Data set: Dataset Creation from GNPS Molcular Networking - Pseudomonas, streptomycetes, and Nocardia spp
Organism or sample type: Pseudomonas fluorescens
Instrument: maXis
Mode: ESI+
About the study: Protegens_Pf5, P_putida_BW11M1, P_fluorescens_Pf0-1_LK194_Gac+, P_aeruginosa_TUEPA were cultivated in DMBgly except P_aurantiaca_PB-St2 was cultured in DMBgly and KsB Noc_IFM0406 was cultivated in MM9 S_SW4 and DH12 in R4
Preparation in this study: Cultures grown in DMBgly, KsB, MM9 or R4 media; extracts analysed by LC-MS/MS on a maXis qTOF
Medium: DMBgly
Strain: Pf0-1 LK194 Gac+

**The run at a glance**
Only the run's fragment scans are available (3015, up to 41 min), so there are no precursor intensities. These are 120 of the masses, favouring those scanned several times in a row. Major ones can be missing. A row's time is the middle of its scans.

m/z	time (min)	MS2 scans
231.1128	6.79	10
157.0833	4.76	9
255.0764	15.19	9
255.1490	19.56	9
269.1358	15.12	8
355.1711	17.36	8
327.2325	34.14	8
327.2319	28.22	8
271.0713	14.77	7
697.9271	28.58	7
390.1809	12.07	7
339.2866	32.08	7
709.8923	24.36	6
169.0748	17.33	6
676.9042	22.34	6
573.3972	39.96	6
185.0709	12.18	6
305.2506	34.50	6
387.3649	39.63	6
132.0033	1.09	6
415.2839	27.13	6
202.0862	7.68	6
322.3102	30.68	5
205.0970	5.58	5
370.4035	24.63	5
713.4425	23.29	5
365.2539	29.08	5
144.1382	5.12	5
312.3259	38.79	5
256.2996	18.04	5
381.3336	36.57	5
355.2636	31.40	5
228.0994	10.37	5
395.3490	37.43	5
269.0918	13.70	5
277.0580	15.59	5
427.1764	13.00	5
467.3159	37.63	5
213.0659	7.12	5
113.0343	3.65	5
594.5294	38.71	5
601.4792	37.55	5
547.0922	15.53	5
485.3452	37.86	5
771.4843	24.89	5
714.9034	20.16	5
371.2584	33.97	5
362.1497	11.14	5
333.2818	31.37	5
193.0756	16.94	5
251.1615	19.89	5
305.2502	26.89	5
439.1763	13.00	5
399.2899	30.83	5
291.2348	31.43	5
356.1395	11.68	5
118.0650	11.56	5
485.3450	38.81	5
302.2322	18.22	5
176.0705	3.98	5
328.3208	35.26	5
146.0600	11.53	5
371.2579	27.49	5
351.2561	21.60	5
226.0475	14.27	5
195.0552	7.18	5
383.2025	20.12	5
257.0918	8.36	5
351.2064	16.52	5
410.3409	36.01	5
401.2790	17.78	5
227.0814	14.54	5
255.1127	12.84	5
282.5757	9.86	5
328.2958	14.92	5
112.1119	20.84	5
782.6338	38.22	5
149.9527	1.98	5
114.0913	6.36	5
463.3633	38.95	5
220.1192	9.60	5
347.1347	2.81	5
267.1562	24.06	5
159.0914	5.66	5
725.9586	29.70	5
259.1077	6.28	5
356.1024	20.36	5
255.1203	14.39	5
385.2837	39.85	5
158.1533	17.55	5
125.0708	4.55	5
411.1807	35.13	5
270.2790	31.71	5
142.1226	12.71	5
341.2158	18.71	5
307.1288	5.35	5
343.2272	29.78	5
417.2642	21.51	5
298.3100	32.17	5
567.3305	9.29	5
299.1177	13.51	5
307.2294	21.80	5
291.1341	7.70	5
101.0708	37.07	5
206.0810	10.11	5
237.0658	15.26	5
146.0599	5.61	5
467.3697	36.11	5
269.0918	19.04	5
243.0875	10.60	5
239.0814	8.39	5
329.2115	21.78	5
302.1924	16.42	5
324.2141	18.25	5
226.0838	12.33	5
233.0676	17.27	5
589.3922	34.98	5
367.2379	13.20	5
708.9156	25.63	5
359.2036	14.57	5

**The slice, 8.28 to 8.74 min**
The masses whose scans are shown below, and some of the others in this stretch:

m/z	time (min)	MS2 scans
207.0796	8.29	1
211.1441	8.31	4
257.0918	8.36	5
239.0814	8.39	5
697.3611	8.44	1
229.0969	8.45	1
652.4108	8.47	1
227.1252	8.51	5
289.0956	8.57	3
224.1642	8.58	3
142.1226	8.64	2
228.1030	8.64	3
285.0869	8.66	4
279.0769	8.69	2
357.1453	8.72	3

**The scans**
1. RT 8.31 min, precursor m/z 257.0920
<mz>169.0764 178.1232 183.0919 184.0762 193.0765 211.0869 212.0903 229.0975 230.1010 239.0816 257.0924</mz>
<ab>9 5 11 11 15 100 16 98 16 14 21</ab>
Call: Likely formula C14H12N2O3 ([M+H]+, ion C14H13N2O3+).
Possible structures for C14H12N2O3 [M+H]+ (probability): 28% dichotomine A, CC(O)c1nc(C(=O)O)cc2c1[nH]c1ccccc12; 72% not listed
Annotated peaks: 169.0764: C11H9N2+; 183.0919: C12H11N2+; 184.0762: C12H10NO+; 193.0765: C13H9N2+; 211.0869: C13H11N2O+; 229.0975: C13H13N2O2+; 239.0816: C14H11N2O2+; 257.0924: C14H13N2O3+ (precursor)

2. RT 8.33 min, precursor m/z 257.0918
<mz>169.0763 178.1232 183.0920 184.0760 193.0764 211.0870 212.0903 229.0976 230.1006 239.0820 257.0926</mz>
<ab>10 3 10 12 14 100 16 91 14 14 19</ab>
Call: Likely formula C14H12N2O3 ([M+H]+, ion C14H13N2O3+).
Possible structures for C14H12N2O3 [M+H]+ (probability): 28% dichotomine A, CC(O)c1nc(C(=O)O)cc2c1[nH]c1ccccc12; 72% not listed
Annotated peaks: 169.0763: C11H9N2+; 183.0920: C12H11N2+; 184.0760: C12H10NO+; 193.0764: C13H9N2+; 211.0870: C13H11N2O+; 229.0976: C13H13N2O2+; 239.0820: C14H11N2O2+; 257.0926: C14H13N2O3+ (precursor)

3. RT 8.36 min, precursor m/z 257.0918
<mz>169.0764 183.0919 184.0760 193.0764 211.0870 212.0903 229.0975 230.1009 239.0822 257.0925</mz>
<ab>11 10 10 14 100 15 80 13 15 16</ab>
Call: Likely formula C14H12N2O3 ([M+H]+, ion C14H13N2O3+).
Possible structures for C14H12N2O3 [M+H]+ (probability): 28% dichotomine A, CC(O)c1nc(C(=O)O)cc2c1[nH]c1ccccc12; 72% not listed
Annotated peaks: 169.0764: C11H9N2+; 183.0919: C12H11N2+; 184.0760: C12H10NO+; 193.0764: C13H9N2+; 211.0870: C13H11N2O+; 229.0975: C13H13N2O2+; 239.0822: C14H11N2O2+; 257.0925: C14H13N2O3+ (precursor)

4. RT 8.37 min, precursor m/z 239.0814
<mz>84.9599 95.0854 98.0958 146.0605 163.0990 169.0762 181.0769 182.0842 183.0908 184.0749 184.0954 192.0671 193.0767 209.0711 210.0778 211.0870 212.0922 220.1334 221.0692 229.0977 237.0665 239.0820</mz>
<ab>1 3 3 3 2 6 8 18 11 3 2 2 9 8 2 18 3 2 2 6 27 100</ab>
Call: Elutes with scan 1, and together they fit one molecule, C14H12N2O3, as [M+H]+ there and [M+H-H2O]+ here. So this ion is probably C14H11N2O2+.
Annotated peaks: 146.0605: C9H8NO+; 169.0762: C11H9N2+; 181.0769: C12H9N2+; 182.0842: C12H10N2+•; 193.0767: C13H9N2+; 209.0711: C13H9N2O+; 211.0870: C13H11N2O+; 239.0820: C14H11N2O2+ (precursor)

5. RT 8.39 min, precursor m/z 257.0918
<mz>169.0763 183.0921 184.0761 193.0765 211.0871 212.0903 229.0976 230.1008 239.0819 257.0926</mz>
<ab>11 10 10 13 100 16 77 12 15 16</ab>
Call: Likely formula C14H12N2O3 ([M+H]+, ion C14H13N2O3+).
Possible structures for C14H12N2O3 [M+H]+ (probability): 28% dichotomine A, CC(O)c1nc(C(=O)O)cc2c1[nH]c1ccccc12; 72% not listed
Annotated peaks: 169.0763: C11H9N2+; 183.0921: C12H11N2+; 184.0761: C12H10NO+; 193.0765: C13H9N2+; 211.0871: C13H11N2O+; 229.0976: C13H13N2O2+; 239.0819: C14H11N2O2+; 257.0926: C14H13N2O3+ (precursor)

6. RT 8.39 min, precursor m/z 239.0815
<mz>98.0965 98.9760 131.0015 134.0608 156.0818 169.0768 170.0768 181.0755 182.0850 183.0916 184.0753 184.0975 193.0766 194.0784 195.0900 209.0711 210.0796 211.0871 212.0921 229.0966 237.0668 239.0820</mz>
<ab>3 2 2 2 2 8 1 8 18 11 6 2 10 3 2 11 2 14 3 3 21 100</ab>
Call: Comes out with scan 1, and together they fit one molecule, C14H12N2O3, as [M+H]+ there and [M+H-H2O]+ here. So this ion is probably C14H11N2O2+.
Annotated peaks: 134.0608: C8H8NO+; 156.0818: C11H10N+; 169.0768: C11H9N2+; 181.0755: C12H9N2+; 182.0850: C12H10N2+•; 183.0916: C12H11N2+; 184.0753: C12H10NO+; 193.0766: C13H9N2+; 209.0711: C13H9N2O+; 211.0871: C13H11N2O+; 239.0820: C14H11N2O2+ (precursor)

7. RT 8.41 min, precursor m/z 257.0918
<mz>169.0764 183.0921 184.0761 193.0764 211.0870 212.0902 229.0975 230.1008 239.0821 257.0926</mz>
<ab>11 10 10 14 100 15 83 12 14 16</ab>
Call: Likely formula C14H12N2O3 ([M+H]+, ion C14H13N2O3+).
Possible structures for C14H12N2O3 [M+H]+ (probability): 28% dichotomine A, CC(O)c1nc(C(=O)O)cc2c1[nH]c1ccccc12; 72% not listed
Annotated peaks: 169.0764: C11H9N2+; 183.0921: C12H11N2+; 184.0761: C12H10NO+; 193.0764: C13H9N2+; 211.0870: C13H11N2O+; 229.0975: C13H13N2O2+; 239.0821: C14H11N2O2+; 257.0926: C14H13N2O3+ (precursor)

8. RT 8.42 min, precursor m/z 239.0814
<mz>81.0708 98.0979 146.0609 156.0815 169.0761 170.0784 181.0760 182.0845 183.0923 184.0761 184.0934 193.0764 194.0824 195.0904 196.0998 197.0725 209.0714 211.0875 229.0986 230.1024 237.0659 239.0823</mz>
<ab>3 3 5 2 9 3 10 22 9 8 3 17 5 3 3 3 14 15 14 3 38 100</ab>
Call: Comes out with scan 1, and together they fit one molecule, C14H12N2O3, as [M+H]+ there and [M+H-H2O]+ here. That would make the ion C14H11N2O2+.
Annotated peaks: 146.0609: C9H8NO+; 156.0815: C11H10N+; 169.0761: C11H9N2+; 181.0760: C12H9N2+; 182.0845: C12H10N2+•; 183.0923: C12H11N2+; 184.0761: C12H10NO+; 193.0764: C13H9N2+; 209.0714: C13H9N2O+; 211.0875: C13H11N2O+; 239.0823: C14H11N2O2+ (precursor)

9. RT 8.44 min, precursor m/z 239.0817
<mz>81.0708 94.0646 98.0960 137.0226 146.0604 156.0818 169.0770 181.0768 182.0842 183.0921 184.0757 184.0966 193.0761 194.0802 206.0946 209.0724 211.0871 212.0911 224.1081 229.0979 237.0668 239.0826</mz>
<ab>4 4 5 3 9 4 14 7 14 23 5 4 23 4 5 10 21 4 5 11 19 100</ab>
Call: Comes out with scan 1, and together they fit one molecule, C14H12N2O3, as [M+H]+ there and [M+H-H2O]+ here. The ion is then C14H11N2O2+.
Annotated peaks: 146.0604: C9H8NO+; 156.0818: C11H10N+; 169.0770: C11H9N2+; 181.0768: C12H9N2+; 182.0842: C12H10N2+•; 183.0921: C12H11N2+; 184.0757: C12H10NO+; 193.0761: C13H9N2+; 211.0871: C13H11N2O+; 239.0826: C14H11N2O2+ (precursor)

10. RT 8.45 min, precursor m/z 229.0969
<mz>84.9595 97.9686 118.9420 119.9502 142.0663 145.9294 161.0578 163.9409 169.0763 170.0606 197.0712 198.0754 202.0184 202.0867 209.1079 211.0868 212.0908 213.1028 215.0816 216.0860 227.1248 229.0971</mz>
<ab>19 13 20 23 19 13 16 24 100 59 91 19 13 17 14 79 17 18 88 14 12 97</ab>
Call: Likely formula C13H12N2O2 ([M+H]+, ion C13H13N2O2+).
Annotated peaks: 142.0663: C10H8N+; 169.0763: C11H9N2+; 170.0606: C11H8NO+; 197.0712: C12H9N2O+; 202.0867: C12H12NO2+; 211.0868: C13H11N2O+; 215.0816: C12H11N2O2+; 229.0971: C13H13N2O2+ (precursor)

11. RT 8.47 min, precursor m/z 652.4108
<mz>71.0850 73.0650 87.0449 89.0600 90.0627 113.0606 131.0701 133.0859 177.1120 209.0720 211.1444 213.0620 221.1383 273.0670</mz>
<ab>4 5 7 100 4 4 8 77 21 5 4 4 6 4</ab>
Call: [M+NH4]+ of C28H58O15; best candidate, uncertain: HO-PEG14-OH, OCCOCCOCCOCCOCCOCCOCCOCCOCCOCCOCCOCCOCCOCCO. Class: Organooxygen compounds.
Possible structures for C28H58O15 [M+NH4]+ (probability): 59% HO-PEG14-OH, OCCOCCOCCOCCOCCOCCOCCOCCOCCOCCOCCOCCOCCOCCO; 41% not listed
Annotated peaks: 73.0650: C4H9O+; 87.0449: C4H7O2+; 89.0600: C4H9O2+; 131.0701: C6H11O3+; 133.0859: C6H13O3+; 177.1120: C8H17O4+; 221.1383: C10H21O5+

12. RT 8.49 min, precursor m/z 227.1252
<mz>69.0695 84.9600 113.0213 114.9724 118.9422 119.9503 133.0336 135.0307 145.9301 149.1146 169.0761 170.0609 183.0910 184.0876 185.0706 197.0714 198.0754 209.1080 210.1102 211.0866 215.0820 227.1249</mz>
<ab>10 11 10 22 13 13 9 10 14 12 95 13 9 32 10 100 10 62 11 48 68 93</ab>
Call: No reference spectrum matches. Formula: undetermined. Fragments with one fitting formula: 69.0695 C5H9+.

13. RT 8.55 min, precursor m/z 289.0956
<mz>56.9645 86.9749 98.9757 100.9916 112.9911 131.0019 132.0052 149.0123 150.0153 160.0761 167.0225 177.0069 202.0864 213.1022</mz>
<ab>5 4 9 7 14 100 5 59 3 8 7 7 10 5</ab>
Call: Reads as calcium adduct ion (CaC12H20NO3Na+).

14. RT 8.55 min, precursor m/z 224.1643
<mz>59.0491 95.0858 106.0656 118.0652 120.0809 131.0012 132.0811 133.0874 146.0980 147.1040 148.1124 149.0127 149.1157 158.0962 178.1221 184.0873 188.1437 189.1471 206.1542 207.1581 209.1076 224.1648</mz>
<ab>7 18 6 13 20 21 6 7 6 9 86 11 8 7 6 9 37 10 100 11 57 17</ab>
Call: Likely formula C13H21NO2 ([M+H]+, ion C13H22NO2+).
Possible structures for C13H21NO2 [M+H]+ (probability): 34% 1-[N-(2-hydroxypropyl)-4-methylanilino]propan-2-ol, Cc1ccc(N(CC(C)O)CC(C)O)cc1; 15% 1-[N-(2-hydroxypropyl)-3-methylanilino]propan-2-ol, Cc1cccc(N(CC(C)O)CC(C)O)c1; 6% 1-[N-(2-hydroxypropyl)-2-methylanilino]propan-2-ol, Cc1ccccc1N(CC(C)O)CC(C)O; 45% not listed
Annotated peaks: 59.0491: C3H7O+; 95.0858: C7H11+; 106.0656: C7H8N+; 118.0652: C8H8N+; 120.0809: C8H10N+; 148.1124: C10H14N+; 158.0962: C11H12N+; 178.1221: C11H16NO+; 188.1437: C13H18N+; 206.1542: C13H20NO+; 224.1648: C13H22NO2+ (precursor)

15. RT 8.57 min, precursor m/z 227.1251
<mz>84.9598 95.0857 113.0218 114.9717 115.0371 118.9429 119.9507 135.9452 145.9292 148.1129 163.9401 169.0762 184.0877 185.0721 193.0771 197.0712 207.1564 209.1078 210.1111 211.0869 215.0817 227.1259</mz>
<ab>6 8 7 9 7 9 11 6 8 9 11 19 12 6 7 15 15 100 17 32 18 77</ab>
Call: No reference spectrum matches. Formula: undetermined.

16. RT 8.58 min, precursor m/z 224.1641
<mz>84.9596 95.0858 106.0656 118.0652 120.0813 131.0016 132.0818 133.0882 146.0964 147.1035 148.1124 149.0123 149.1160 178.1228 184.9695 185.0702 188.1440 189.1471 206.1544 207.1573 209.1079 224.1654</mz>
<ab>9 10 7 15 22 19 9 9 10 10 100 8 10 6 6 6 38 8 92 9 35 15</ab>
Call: Likely formula C13H21NO2 ([M+H]+, ion C13H22NO2+). Class: Benzene and substituted derivatives.
Possible structures for C13H21NO2 [M+H]+ (probability): 34% 1-[N-(2-hydroxypropyl)-4-methylanilino]propan-2-ol, Cc1ccc(N(CC(C)O)CC(C)O)cc1; 15% 1-[N-(2-hydroxypropyl)-3-methylanilino]propan-2-ol, Cc1cccc(N(CC(C)O)CC(C)O)c1; 6% 1-[N-(2-hydroxypropyl)-2-methylanilino]propan-2-ol, Cc1ccccc1N(CC(C)O)CC(C)O; 45% not listed
Annotated peaks: 95.0858: C7H11+; 106.0656: C7H8N+; 118.0652: C8H8N+; 120.0813: C8H10N+; 146.0964: C10H12N+; 147.1035: C10H13N+•; 148.1124: C10H14N+; 178.1228: C11H16NO+; 188.1440: C13H18N+; 206.1544: C13H20NO+; 224.1654: C13H22NO2+ (precursor)

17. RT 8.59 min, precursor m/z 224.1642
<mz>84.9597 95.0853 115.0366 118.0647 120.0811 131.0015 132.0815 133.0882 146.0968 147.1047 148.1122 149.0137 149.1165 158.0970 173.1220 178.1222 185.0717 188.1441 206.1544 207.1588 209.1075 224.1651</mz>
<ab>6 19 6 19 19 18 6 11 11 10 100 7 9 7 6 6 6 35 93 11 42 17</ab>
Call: Likely formula C13H21NO2 ([M+H]+, ion C13H22NO2+). Class: Benzene and substituted derivatives.
Possible structures for C13H21NO2 [M+H]+ (probability): 34% 1-[N-(2-hydroxypropyl)-4-methylanilino]propan-2-ol, Cc1ccc(N(CC(C)O)CC(C)O)cc1; 15% 1-[N-(2-hydroxypropyl)-3-methylanilino]propan-2-ol, Cc1cccc(N(CC(C)O)CC(C)O)c1; 6% 1-[N-(2-hydroxypropyl)-2-methylanilino]propan-2-ol, Cc1ccccc1N(CC(C)O)CC(C)O; 45% not listed
Annotated peaks: 95.0853: C7H11+; 118.0647: C8H8N+; 120.0811: C8H10N+; 146.0968: C10H12N+; 148.1122: C10H14N+; 158.0970: C11H12N+; 178.1222: C11H16NO+; 188.1441: C13H18N+; 206.1544: C13H20NO+; 224.1651: C13H22NO2+ (precursor)

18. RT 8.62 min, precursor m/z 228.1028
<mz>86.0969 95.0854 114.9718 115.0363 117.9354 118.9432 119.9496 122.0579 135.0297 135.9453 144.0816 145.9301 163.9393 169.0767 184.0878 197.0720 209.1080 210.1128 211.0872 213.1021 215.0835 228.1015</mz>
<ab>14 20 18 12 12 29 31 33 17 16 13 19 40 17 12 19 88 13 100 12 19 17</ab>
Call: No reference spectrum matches. Formula: undetermined. Fragments with one fitting formula: 144.0816 C10H10N+, 95.0854 C7H11+, 86.0969 C5H12N+.

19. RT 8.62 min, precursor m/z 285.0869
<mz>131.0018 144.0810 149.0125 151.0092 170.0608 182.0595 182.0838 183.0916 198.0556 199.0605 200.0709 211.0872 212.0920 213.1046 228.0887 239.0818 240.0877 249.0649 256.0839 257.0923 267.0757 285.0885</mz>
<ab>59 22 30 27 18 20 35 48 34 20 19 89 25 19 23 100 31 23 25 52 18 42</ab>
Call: Likely formula C15H12N2O4 ([M+H]+, ion C15H13N2O4+).
Annotated peaks: 144.0810: C10H10N+; 170.0608: C11H8NO+; 182.0595: C12H8NO+; 182.0838: C12H10N2+•; 183.0916: C12H11N2+; 198.0556: C12H8NO2+; 200.0709: C12H10NO2+; 211.0872: C13H11N2O+; 228.0887: C13H12N2O2+•; 239.0818: C14H11N2O2+; 256.0839: C14H12N2O3+•; 257.0923: C14H13N2O3+; 267.0757: C15H11N2O3+; 285.0885: C15H13N2O4+ (precursor)

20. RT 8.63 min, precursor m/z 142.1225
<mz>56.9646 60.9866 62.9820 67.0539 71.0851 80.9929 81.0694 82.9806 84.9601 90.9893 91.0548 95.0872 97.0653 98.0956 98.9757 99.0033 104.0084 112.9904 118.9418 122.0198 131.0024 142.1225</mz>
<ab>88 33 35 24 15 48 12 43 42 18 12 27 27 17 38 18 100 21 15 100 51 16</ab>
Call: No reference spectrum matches. Formula: undetermined. Precursor loses C2H7N to 97.0653. Fragments with one fitting formula: 97.0653 C6H9O+, 81.0694 C6H9+, 71.0851 C5H11+, 67.0539 C5H7+.

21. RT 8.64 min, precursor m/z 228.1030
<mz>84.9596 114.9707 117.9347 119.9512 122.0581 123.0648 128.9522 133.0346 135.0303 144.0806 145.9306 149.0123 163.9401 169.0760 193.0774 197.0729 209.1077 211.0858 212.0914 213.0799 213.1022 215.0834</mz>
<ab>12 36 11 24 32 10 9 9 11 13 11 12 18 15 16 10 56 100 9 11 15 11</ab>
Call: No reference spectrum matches. Formula: undetermined. Fragments with one fitting formula: 144.0806 C10H10N+.

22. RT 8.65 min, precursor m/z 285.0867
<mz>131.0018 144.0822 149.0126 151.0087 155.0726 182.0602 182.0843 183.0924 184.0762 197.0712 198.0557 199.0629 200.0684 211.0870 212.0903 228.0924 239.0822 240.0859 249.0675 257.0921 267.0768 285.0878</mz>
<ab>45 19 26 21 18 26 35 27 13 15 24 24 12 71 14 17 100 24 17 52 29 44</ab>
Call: Likely formula C15H12N2O4 ([M+H]+, ion C15H13N2O4+).
Annotated peaks: 155.0726: C11H9N+•; 182.0602: C12H8NO+; 182.0843: C12H10N2+•; 183.0924: C12H11N2+; 184.0762: C12H10NO+; 197.0712: C12H9N2O+; 198.0557: C12H8NO2+; 199.0629: C12H9NO2+•; 211.0870: C13H11N2O+; 239.0822: C14H11N2O2+; 249.0675: C15H9N2O2+; 257.0921: C14H13N2O3+; 267.0768: C15H11N2O3+; 285.0878: C15H13N2O4+ (precursor)

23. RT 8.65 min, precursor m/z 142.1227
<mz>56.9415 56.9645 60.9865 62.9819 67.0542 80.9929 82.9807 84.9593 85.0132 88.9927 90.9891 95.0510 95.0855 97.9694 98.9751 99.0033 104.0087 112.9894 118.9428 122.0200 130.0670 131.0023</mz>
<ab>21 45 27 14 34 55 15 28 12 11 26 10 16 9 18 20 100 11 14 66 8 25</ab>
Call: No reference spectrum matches. Formula: undetermined. Fragments with one fitting formula: 95.0855 C7H11+, 67.0542 C5H7+.

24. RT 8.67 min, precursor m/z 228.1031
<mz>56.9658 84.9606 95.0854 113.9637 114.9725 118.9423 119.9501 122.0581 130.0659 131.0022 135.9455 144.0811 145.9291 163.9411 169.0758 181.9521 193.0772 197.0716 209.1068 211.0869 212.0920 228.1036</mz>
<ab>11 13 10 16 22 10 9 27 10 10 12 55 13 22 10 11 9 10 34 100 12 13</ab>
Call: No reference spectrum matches. Formula: undetermined. Fragments with one fitting formula: 144.0811 C10H10N+, 130.0659 C9H8N+, 95.0854 C7H11+.

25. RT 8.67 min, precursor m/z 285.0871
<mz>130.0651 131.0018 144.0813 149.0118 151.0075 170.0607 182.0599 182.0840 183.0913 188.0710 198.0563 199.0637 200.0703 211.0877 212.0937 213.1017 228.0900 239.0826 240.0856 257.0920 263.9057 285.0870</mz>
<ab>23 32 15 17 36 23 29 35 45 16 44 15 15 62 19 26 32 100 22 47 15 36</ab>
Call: Likely formula C15H12N2O4 ([M+H]+, ion C15H13N2O4+).
Annotated peaks: 130.0651: C9H8N+; 144.0813: C10H10N+; 170.0607: C11H8NO+; 182.0599: C12H8NO+; 182.0840: C12H10N2+•; 183.0913: C12H11N2+; 188.0710: C11H10NO2+; 198.0563: C12H8NO2+; 199.0637: C12H9NO2+•; 200.0703: C12H10NO2+; 211.0877: C13H11N2O+; 213.1017: C13H13N2O+; 228.0900: C13H12N2O2+•; 239.0826: C14H11N2O2+; 257.0920: C14H13N2O3+; 285.0870: C15H13N2O4+ (precursor)

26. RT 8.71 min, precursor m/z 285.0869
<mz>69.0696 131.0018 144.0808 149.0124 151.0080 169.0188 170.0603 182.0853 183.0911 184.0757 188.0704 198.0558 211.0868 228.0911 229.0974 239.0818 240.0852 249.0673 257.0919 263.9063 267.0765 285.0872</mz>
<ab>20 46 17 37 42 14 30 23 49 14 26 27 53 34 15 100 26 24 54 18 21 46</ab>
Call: Likely formula C15H12N2O4 ([M+H]+, ion C15H13N2O4+).
Annotated peaks: 144.0808: C10H10N+; 170.0603: C11H8NO+; 183.0911: C12H11N2+; 184.0757: C12H10NO+; 188.0704: C11H10NO2+; 198.0558: C12H8NO2+; 211.0868: C13H11N2O+; 239.0818: C14H11N2O2+; 249.0673: C15H9N2O2+; 257.0919: C14H13N2O3+; 267.0765: C15H11N2O3+; 285.0872: C15H13N2O4+ (precursor)

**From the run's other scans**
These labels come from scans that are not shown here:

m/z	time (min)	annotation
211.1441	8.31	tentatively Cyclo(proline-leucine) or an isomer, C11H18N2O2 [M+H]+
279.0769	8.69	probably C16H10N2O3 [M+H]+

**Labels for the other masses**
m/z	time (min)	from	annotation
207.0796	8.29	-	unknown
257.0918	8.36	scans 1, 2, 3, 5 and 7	probably C14H12N2O3 [M+H]+
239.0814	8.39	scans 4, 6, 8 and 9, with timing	probably [M+H-H2O]+ of the molecule that gives 257.0918 (C14H12N2O3)
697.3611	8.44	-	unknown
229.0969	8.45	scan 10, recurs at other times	probably C13H12N2O2 [M+H]+ (perhaps background, or a peak's tail)
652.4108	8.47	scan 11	tentatively HO-PEG14-OH, C28H58O15 [M+NH4]+, usually a lab contaminant
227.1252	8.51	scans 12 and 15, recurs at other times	unknown (perhaps background, or a peak's tail)
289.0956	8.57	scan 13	probably a calcium adduct ion
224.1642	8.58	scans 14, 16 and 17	probably C13H21NO2 [M+H]+
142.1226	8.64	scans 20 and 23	unknown
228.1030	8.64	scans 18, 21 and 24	unknown
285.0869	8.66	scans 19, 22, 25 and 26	probably C15H12N2O4 [M+H]+
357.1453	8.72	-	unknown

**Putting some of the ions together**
- At 8.36 min, 2 masses probably come from one molecule, C14H12N2O3: 257.0918 [M+H]+ and 239.0814 [M+H-H2O]+.